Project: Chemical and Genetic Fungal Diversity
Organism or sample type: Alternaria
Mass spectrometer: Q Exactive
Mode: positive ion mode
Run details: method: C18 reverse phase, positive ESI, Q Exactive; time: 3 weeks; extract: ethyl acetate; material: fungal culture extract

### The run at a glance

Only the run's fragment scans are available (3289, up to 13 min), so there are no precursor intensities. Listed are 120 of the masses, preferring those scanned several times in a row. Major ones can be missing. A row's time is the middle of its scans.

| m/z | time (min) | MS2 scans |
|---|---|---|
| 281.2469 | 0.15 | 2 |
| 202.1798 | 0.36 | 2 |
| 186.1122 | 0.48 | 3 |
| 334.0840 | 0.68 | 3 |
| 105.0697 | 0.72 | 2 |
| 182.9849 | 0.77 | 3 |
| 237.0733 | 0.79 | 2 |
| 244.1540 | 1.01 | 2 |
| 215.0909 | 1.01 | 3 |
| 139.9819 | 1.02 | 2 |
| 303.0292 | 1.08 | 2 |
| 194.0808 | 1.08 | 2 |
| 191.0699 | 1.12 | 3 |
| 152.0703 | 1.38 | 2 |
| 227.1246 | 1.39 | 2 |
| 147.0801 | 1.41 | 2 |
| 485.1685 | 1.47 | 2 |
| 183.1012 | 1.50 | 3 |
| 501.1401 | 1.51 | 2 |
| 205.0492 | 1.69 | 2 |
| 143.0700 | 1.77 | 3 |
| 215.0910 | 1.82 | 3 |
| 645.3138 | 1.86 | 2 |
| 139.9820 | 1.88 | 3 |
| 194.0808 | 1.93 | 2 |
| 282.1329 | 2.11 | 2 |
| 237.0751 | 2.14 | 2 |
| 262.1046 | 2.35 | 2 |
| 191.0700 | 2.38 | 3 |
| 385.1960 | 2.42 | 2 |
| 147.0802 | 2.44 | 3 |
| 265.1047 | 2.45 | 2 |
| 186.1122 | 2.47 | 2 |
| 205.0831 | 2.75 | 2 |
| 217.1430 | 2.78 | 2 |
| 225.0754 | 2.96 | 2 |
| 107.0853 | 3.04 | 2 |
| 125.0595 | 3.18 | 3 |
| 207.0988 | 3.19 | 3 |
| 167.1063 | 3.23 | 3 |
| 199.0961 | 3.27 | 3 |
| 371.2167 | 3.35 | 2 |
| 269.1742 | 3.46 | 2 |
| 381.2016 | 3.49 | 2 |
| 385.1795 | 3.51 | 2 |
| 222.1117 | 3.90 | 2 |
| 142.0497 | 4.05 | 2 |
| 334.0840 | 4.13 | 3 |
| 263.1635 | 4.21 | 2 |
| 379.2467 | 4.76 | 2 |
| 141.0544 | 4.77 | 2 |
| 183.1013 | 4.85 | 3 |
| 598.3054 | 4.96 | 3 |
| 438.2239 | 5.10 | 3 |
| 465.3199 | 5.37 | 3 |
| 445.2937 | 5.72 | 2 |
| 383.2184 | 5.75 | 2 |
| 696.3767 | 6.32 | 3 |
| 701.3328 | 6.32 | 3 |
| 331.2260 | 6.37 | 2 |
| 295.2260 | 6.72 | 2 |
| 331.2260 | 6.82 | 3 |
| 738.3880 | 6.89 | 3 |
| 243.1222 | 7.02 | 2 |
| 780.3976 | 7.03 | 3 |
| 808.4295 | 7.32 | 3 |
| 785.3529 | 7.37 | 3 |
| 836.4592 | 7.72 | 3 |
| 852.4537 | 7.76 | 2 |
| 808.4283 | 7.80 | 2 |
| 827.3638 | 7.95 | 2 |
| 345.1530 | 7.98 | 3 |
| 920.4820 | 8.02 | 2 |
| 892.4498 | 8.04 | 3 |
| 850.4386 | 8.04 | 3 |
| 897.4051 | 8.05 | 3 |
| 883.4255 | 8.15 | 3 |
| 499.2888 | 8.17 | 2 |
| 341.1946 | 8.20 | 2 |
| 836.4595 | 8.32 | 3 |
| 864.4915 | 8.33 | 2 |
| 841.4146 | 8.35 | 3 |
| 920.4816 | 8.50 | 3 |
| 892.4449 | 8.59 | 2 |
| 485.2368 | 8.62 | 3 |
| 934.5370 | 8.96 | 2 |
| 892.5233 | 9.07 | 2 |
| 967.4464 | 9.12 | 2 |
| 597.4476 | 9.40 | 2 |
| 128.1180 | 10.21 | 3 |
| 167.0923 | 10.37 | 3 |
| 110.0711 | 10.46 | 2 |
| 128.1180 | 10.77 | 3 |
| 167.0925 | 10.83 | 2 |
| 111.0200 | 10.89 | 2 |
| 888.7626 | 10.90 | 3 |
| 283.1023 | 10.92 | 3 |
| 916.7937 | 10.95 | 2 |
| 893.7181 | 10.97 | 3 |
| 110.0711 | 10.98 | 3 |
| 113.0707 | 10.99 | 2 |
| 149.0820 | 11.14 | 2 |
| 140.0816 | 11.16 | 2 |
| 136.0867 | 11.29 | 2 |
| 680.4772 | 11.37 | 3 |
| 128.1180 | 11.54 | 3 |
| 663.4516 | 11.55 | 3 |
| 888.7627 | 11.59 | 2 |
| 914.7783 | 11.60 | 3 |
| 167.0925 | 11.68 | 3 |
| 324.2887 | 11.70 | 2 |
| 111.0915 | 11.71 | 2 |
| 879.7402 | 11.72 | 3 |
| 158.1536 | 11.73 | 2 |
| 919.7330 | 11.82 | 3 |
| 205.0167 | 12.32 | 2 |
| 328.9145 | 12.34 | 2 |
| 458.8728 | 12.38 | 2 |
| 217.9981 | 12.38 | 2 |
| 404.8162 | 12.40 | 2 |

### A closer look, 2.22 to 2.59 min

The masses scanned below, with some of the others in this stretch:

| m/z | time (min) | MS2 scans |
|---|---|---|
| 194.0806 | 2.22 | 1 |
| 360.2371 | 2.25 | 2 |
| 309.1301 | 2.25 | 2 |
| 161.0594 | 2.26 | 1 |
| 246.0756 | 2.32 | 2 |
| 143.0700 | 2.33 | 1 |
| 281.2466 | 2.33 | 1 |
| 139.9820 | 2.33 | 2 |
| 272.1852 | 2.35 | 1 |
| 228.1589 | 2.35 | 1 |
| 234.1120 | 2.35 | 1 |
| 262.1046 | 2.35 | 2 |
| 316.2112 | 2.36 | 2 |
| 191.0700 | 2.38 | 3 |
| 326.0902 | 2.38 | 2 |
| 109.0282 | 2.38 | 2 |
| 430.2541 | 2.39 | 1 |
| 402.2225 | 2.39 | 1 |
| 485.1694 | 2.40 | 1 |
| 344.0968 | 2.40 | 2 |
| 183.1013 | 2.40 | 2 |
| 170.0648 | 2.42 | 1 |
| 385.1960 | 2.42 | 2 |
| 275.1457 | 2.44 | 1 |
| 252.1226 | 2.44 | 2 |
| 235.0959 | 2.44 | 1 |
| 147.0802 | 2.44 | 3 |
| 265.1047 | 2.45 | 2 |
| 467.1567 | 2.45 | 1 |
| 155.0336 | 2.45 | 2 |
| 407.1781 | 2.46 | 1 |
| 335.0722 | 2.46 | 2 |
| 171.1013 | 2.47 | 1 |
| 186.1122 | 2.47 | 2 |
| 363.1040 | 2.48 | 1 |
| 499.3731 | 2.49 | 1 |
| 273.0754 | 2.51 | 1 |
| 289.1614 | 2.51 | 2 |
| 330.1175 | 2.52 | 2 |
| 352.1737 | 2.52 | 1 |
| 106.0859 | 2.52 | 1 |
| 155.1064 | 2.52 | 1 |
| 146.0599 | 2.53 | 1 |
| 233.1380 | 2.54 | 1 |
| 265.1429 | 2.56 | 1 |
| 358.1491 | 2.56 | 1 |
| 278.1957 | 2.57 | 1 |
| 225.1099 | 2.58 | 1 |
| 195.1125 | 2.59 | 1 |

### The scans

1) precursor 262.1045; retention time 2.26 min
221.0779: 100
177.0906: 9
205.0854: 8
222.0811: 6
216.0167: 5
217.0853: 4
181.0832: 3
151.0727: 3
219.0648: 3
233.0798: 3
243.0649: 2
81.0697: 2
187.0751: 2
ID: Composition C12H17NNaO4+; not identified further. This ion alone may not settle the call. (p = 0.95).
Peak assignments: m/z 221.0779 C10H14NaO4+; m/z 205.0854 C12H13O3+; m/z 177.0906 C11H13O2+

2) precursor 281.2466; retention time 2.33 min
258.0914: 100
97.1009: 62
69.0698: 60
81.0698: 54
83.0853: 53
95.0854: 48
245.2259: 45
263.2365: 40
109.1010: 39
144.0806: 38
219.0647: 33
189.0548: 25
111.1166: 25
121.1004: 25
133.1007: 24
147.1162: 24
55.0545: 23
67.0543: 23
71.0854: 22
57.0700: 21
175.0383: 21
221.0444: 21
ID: Composition C18H33O2+; not identified further. (p = 1.00).
Peak assignments: m/z 263.2365 C18H31O+; m/z 245.2259 C18H29+; m/z 147.1162 C11H15+; m/z 133.1007 C10H13+; m/z 121.1004 C9H13+; m/z 111.1166 C8H15+; m/z 109.1010 C8H13+; m/z 97.1009 C7H13+; m/z 95.0854 C7H11+; m/z 83.0853 C6H11+; m/z 81.0698 C6H9+; m/z 71.0854 C5H11+; m/z 69.0698 C5H9+; m/z 67.0543 C5H7+; m/z 57.0700 C4H9+; m/z 55.0545 C4H7+

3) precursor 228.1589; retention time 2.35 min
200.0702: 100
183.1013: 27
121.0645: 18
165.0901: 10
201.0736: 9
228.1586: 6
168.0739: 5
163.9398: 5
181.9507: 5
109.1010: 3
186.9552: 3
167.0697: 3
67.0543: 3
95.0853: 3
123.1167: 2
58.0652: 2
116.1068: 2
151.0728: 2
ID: C12H22NO3+; most likely C12H18O3 as [M+NH4]+. No structure assigned.

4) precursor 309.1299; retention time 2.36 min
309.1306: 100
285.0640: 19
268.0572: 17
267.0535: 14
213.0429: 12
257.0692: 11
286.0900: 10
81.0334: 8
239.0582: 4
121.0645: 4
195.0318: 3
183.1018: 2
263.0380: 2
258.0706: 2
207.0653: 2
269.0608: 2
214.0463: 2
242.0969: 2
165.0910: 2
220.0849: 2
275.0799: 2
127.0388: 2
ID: Composition C14H22NaO6+; not identified further. A better scan would help confirm this.

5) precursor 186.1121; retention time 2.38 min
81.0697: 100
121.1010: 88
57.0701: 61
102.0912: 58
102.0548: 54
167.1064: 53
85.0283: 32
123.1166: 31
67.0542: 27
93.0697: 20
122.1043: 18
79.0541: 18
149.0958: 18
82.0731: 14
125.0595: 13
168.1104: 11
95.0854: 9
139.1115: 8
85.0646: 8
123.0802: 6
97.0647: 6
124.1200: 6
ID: C9H16NO3+; most likely C9H15NO3 as [M+H]+. No structure assigned. A better scan would help confirm this. (p = 0.77).
Peak assignments: m/z 125.0595 C7H9O2+; m/z 123.0802 C8H11O+; m/z 102.0912 C5H12NO+; m/z 102.0548 C4H8NO2+; m/z 97.0647 C6H9O+; m/z 95.0854 C7H11+; m/z 93.0697 C7H9+; m/z 85.0646 C5H9O+; m/z 85.0283 C4H5O2+; m/z 81.0697 C6H9+; m/z 79.0541 C6H7+; m/z 67.0542 C5H7+; m/z 57.0701 C4H9+
Ranked candidates for C9H15NO3 [M+H]+: 0.06 CC(=O)CC(=O)NC(=O)CC(C)C (in silico); 0.05 2-methyl-N-(3-oxobutanoyl)butanamide, CCC(C)C(=O)NC(=O)CC(C)=O; 0.04 N-(3-oxobutanoyl)pentanamide, CCCCC(=O)NC(=O)CC(C)=O; 0.85 not listed

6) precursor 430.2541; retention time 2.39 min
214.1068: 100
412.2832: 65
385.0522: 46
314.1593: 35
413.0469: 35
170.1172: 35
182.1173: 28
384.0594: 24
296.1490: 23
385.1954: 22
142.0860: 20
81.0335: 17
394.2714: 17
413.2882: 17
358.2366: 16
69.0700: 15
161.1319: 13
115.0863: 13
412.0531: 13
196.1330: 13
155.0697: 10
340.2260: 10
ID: Losses from the precursor: C2H7N to 385.1954. Fragments with one fitting formula: 170.1172 C9H16NO2+, 161.1319 C12H17+, 155.0697 C8H11O3+, 142.0860 C7H12NO2+, 115.0863 C5H11N2O+, 81.0335 C5H5O+, 69.0700 C5H9+. Formula: undetermined. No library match.

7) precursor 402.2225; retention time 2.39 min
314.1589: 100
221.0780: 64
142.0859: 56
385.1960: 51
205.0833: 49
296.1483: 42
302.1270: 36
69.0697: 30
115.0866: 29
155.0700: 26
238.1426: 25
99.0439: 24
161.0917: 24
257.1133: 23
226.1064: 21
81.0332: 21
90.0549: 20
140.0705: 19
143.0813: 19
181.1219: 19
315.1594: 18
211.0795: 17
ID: Ion formula probably C18H32N3O7+. (p = 0.90).
Peak assignments: m/z 385.1960 C18H29N2O7+; m/z 314.1589 C15H24NO6+; m/z 296.1483 C15H22NO5+; m/z 257.1133 C11H17N2O5+; m/z 238.1426 C13H20NO3+; m/z 226.1064 C11H16NO4+; m/z 221.0780 C10H11N3O3+•; m/z 205.0833 C10H11N3O2+•; m/z 181.1219 C11H17O2+; m/z 161.0917 C6H13N2O3+; m/z 155.0700 C8H11O3+; m/z 143.0813 C6H11N2O2+; m/z 142.0859 C7H12NO2+; m/z 140.0705 C7H10NO2+; m/z 115.0866 C5H11N2O+; m/z 99.0439 C5H7O2+; m/z 90.0549 C3H8NO2+; m/z 81.0332 C5H5O+; m/z 69.0697 C5H9+

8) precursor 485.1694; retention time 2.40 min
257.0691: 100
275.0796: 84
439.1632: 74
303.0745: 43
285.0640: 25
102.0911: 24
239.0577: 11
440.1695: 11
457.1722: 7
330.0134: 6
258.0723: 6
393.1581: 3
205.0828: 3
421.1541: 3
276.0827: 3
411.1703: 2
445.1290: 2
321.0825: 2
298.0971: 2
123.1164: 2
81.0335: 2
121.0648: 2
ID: Losses from the precursor: CH2O2 to 439.1632. Fragments with one fitting formula: 102.0911 C5H12NO+. Candidate ion formulas, none certain: C20H29N4O8S+ 0.18. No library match.

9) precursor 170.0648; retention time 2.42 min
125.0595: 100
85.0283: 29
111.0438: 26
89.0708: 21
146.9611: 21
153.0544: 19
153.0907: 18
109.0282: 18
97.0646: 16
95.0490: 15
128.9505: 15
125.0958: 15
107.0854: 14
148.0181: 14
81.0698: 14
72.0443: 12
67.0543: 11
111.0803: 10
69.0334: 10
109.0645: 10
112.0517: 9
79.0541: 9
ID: Fragments with one fitting formula: 111.0803 C7H11O+, 109.0645 C7H9O+, 107.0854 C8H11+, 97.0646 C6H9O+, 95.0490 C6H7O+, 81.0698 C6H9+, 79.0541 C6H7+, 72.0443 C3H6NO+, 69.0334 C4H5O+, 67.0543 C5H7+. Formula: undetermined. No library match.

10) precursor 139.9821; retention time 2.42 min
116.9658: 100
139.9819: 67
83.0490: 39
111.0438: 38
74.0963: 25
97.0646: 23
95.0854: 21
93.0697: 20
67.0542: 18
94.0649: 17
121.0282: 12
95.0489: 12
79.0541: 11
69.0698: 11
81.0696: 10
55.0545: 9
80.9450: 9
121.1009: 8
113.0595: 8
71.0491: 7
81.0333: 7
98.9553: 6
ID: Formula: undetermined. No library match.

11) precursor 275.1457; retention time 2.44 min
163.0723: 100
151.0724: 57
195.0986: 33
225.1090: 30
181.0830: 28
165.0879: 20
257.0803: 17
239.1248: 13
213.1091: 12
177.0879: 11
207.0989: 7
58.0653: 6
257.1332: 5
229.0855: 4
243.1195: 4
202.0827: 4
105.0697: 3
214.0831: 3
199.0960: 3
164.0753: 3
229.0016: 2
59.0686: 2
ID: Ion formula probably C9H19N6O4+. (p = 0.61).
Peak assignments: m/z 239.1248 C9H15N6O2+; m/z 225.1090 C8H13N6O2+; m/z 213.1091 C7H13N6O2+; m/z 207.0989 C8H11N6O+; m/z 195.0986 C7H11N6O+; m/z 181.0830 C6H9N6O+; m/z 177.0879 C7H9N6+; m/z 165.0879 C6H9N6+; m/z 163.0723 C6H7N6+; m/z 58.0653 C3H8N+
Ranked candidates for C9H18N6O4 [M+H]+: 0.09 COCN(CO)c1nc(N)nc(N(CO)COC)n1 (in silico); 0.07 COCN(COC)c1nc(N)nc(N(CO)CO)n1; 0.04 COCNc1nc(NCOC)nc(N(CO)CO)n1; 0.80 not listed

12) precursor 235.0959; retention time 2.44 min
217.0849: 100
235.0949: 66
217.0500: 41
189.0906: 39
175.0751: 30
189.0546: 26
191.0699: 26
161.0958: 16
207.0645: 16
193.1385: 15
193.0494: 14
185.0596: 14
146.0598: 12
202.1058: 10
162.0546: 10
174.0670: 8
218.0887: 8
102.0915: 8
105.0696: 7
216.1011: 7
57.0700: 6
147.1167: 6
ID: C13H15O4+; most likely C13H14O4 as [M+H]+. No structure assigned. (p = 0.81).
Peak assignments: m/z 235.0949 precursor; m/z 217.0849 C13H13O3+; m/z 207.0645 C11H11O4+; m/z 193.0494 C10H9O4+; m/z 191.0699 C11H11O3+; m/z 189.0906 C12H13O2+; m/z 189.0546 C11H9O3+; m/z 185.0596 C12H9O2+; m/z 175.0751 C11H11O2+; m/z 161.0958 C11H13O+; m/z 147.1167 C11H15+; m/z 105.0696 C8H9+; m/z 57.0700 C4H9+

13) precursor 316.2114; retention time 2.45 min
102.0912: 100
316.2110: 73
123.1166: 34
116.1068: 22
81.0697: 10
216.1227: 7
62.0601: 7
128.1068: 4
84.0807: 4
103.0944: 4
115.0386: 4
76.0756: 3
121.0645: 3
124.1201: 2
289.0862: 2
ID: [M+H]+ of C16H29NO5; a weak lead is COC(=O)CCC(=O)OCCN1C(C)(C)CC(O)CC1(C)C or something close to it. (p = 0.52). Likely class: Fatty Acyls.
Peak assignments: m/z 316.2110 precursor; m/z 216.1227 C10H18NO4+; m/z 128.1068 C7H14NO+; m/z 123.1166 C9H15+; m/z 116.1068 C6H14NO+; m/z 102.0912 C5H12NO+; m/z 84.0807 C5H10N+; m/z 81.0697 C6H9+; m/z 62.0601 C2H8NO+
Ranked candidates for C16H29NO5 [M+H]+: 0.21 COC(=O)CCC(=O)OCCN1C(C)(C)CC(O)CC1(C)C; 0.06 C=C(CC(=O)OC)OOCCN1C(C)(C)CC(O)CC1(C)C; 0.05 COC(=O)CCC(=O)OCCN1C(C)(C)CCC(O)C1(C)C; 0.03 COC(=O)CCC(=O)OC1CC(C)(C)N(CCO)C(C)(C)C1 (in silico); 0.65 not listed

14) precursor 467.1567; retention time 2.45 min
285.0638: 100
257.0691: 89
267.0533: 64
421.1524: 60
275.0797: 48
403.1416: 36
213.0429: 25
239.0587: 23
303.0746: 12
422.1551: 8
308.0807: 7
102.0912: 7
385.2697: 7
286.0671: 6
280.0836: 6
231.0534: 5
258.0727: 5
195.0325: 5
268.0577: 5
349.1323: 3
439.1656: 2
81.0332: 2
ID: Losses from the precursor: CH2O2 to 421.1524, CH2O2 + H2O to 403.1416. Fragments with one fitting formula: 102.0912 C5H12NO+. Formula: undetermined. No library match.

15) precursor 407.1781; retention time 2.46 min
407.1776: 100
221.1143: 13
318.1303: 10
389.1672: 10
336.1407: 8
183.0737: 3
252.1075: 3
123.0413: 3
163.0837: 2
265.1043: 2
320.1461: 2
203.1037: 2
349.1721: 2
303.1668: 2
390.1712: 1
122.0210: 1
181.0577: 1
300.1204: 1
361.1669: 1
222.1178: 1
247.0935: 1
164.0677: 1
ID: Ion formula probably C18H28N2NaO7+. This ion alone may not settle the call. (p = 0.56).
Peak assignments: m/z 407.1776 precursor; m/z 389.1672 C18H26N2NaO6+; m/z 349.1721 C16H26N2NaO5+; m/z 336.1407 C15H23NNaO6+; m/z 320.1461 C15H23NNaO5+; m/z 318.1303 C15H21NNaO5+; m/z 303.1668 C15H24N2NaO3+; m/z 300.1204 C15H19NNaO4+; m/z 265.1043 C12H18NaO5+; m/z 252.1075 C9H18NO7+; m/z 247.0935 C12H16NaO4+; m/z 221.1143 C11H18NaO3+; m/z 203.1037 C11H16NaO2+; m/z 183.0737 C6H12N2NaO3+; m/z 181.0577 C6H10N2NaO3+; m/z 164.0677 C7H11NNaO2+; m/z 163.0837 C7H12N2NaO+; m/z 123.0413 C5H8NaO2+; m/z 122.0210 C4H5NNaO2+

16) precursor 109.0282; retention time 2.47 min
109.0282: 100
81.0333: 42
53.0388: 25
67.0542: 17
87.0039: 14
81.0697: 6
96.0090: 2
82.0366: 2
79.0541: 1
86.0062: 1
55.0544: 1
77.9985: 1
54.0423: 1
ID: [M+H-H2O]+ of C6H6O3; a weak lead is 5-Hydroxymethyl-2-furancarboxaldehyde, O=Cc1ccc(CO)o1 or something close to it. (p = 0.55).
Peak assignments: m/z 109.0282 precursor; m/z 81.0333 C5H5O+; m/z 53.0388 C4H5+
Ranked candidates: 0.27 5-Hydroxymethyl-2-furancarboxaldehyde, O=Cc1ccc(CO)o1 as [M+H-H2O]+; 0.04 1,4-benzoquinone, O=C1C=CC(=O)C=C1 as [M+H]+; 0.69 not listed

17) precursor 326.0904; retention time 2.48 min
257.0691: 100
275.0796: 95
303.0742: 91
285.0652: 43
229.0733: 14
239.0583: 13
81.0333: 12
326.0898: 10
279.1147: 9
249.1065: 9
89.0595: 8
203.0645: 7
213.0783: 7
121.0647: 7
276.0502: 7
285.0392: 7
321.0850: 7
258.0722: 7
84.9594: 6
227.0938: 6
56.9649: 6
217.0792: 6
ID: Fragments with one fitting formula: 121.0647 C8H9O+, 89.0595 C4H9O2+, 81.0333 C5H5O+. Formula: undetermined. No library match.

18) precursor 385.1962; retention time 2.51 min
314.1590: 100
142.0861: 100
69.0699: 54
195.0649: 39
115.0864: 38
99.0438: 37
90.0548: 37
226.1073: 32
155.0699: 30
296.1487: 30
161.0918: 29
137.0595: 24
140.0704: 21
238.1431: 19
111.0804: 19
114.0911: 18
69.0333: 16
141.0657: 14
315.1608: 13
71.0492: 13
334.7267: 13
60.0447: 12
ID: Candidate ion formulas, none certain: C18H29N2O7+ 0.68. If right, neutral C18H28N2O7, [M+H]+. If C18H29N2O7+: fragment formulas: 314.1590 C15H24NO6+, 296.1487 C15H22NO5+, 238.1431 C13H20NO3+, 226.1073 C11H16NO4+, 195.0649 C10H11O4+, 161.0918 C6H13N2O3+, 155.0699 C8H11O3+, 142.0861 C7H12NO2+, 141.0657 C6H9N2O2+, 140.0704 C7H10NO2+, 137.0595 C8H9O2+, 115.0864 C5H11N2O+, 114.0911 C6H12NO+, 111.0804 C7H11O+, 99.0438 C5H7O2+, 90.0548 C3H8NO2+, 71.0492 C4H7O+, 69.0699 C5H9+, 69.0333 C4H5O+, 60.0447 C2H6NO+. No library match.

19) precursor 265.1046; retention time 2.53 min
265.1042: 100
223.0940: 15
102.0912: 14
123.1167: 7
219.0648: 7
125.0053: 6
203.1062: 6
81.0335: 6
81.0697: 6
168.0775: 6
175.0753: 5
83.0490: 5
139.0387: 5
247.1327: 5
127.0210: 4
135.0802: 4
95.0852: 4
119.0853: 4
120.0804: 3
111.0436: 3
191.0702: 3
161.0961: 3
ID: Losses from the precursor: C2H2O to 223.0940. Fragments with one fitting formula: 139.0387 C7H7O3+, 135.0802 C9H11O+, 123.1167 C9H15+, 120.0804 C8H10N+, 119.0853 C9H11+, 111.0436 C6H7O2+, 102.0912 C5H12NO+, 95.0852 C7H11+, 83.0490 C5H7O+, 81.0697 C6H9+, 81.0335 C5H5O+. Often a marker: 120.0804 (phenylalanine immonium); isomers are possible. Formula: undetermined. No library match.

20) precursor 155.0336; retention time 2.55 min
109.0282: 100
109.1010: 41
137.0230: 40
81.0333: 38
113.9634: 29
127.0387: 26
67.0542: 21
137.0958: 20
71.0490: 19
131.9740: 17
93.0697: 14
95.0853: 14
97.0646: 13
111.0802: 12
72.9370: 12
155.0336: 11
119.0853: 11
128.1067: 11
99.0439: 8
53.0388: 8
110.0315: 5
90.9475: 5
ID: C7H7O4+; most likely C7H6O4 as [M+H]+. No structure assigned. (p = 0.87).
Peak assignments: m/z 155.0336 precursor; m/z 137.0230 C7H5O3+; m/z 127.0387 C6H7O3+; m/z 109.0282 C6H5O2+; m/z 99.0439 C5H7O2+; m/z 81.0333 C5H5O+; m/z 71.0490 C4H7O+; m/z 67.0542 C5H7+; m/z 53.0388 C4H5+

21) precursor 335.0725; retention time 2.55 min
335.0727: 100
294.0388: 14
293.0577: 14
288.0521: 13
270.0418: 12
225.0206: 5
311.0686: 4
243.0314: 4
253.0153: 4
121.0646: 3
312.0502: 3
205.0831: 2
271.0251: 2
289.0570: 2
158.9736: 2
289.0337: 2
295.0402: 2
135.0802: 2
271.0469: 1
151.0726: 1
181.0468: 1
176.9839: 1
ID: Fragments with one fitting formula: 135.0802 C9H11O+, 121.0646 C8H9O+. Formula: undetermined. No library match.

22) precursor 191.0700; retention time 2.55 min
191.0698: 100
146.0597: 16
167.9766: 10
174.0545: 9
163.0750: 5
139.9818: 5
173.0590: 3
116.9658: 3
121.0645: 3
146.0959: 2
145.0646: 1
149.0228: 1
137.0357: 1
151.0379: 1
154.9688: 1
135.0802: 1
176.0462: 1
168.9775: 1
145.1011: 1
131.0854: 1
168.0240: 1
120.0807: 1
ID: Composition C11H11O3+; not identified further. Possibly formed in the source.

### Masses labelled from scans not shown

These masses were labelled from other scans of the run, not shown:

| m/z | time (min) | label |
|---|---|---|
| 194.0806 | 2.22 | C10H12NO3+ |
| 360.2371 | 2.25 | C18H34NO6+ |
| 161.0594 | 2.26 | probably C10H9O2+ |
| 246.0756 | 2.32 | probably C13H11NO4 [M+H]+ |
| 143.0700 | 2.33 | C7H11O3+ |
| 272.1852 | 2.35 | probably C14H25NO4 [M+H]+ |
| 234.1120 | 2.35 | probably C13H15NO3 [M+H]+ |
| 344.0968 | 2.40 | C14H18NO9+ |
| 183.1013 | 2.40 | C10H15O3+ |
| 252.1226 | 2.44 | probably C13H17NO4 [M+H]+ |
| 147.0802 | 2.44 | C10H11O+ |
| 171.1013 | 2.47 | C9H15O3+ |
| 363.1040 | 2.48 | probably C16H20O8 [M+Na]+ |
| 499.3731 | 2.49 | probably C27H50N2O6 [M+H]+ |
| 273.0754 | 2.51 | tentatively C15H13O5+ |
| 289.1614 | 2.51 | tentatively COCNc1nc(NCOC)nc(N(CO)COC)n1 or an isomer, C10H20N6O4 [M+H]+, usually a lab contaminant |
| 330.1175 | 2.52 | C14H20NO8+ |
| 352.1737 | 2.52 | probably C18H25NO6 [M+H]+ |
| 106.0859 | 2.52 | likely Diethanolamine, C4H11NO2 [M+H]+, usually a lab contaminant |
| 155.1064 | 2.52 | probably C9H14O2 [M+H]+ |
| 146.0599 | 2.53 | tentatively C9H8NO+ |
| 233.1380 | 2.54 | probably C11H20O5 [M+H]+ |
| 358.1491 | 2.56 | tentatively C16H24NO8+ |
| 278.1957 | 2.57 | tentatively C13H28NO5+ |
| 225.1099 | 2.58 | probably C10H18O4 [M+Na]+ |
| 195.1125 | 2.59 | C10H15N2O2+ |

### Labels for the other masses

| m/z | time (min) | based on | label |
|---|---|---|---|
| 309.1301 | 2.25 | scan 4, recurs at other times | probably C14H22NaO6+ (perhaps background, or a peak's tail) |
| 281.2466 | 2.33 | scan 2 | C18H33O2+ |
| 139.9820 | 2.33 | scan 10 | unknown |
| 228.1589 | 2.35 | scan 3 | probably C12H18O3 [M+NH4]+ |
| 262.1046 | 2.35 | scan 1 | probably C12H17NNaO4+ |
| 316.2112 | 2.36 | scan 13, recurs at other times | tentatively COC(=O)CCC(=O)OCCN1C(C)(C)CC(O)CC1(C)C or an isomer, C16H29NO5 [M+H]+, usually a lab contaminant (perhaps background, or a peak's tail) |
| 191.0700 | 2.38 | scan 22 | probably C11H11O3+ |
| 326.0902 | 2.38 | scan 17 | unknown |
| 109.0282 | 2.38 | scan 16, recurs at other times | tentatively 5-Hydroxymethyl-2-furancarboxaldehyde or an isomer, C6H6O3 [M+H-H2O]+ (perhaps background, or a peak's tail) |
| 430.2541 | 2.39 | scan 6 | unknown |
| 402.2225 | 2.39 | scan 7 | tentatively C18H32N3O7+ |
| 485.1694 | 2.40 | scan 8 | unknown |
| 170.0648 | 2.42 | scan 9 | unknown |
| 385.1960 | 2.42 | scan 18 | unknown |
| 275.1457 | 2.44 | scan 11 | tentatively C9H19N6O4+ |
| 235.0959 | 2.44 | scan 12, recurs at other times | probably C13H14O4 [M+H]+ (perhaps background, or a peak's tail) |
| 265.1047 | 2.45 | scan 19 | unknown |
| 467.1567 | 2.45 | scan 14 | unknown |
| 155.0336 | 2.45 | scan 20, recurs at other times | probably C7H6O4 [M+H]+ (perhaps background, or a peak's tail) |
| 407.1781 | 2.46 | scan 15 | tentatively C18H28N2NaO7+ |
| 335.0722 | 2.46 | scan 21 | unknown |
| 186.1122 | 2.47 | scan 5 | probably C9H15NO3 [M+H]+ |
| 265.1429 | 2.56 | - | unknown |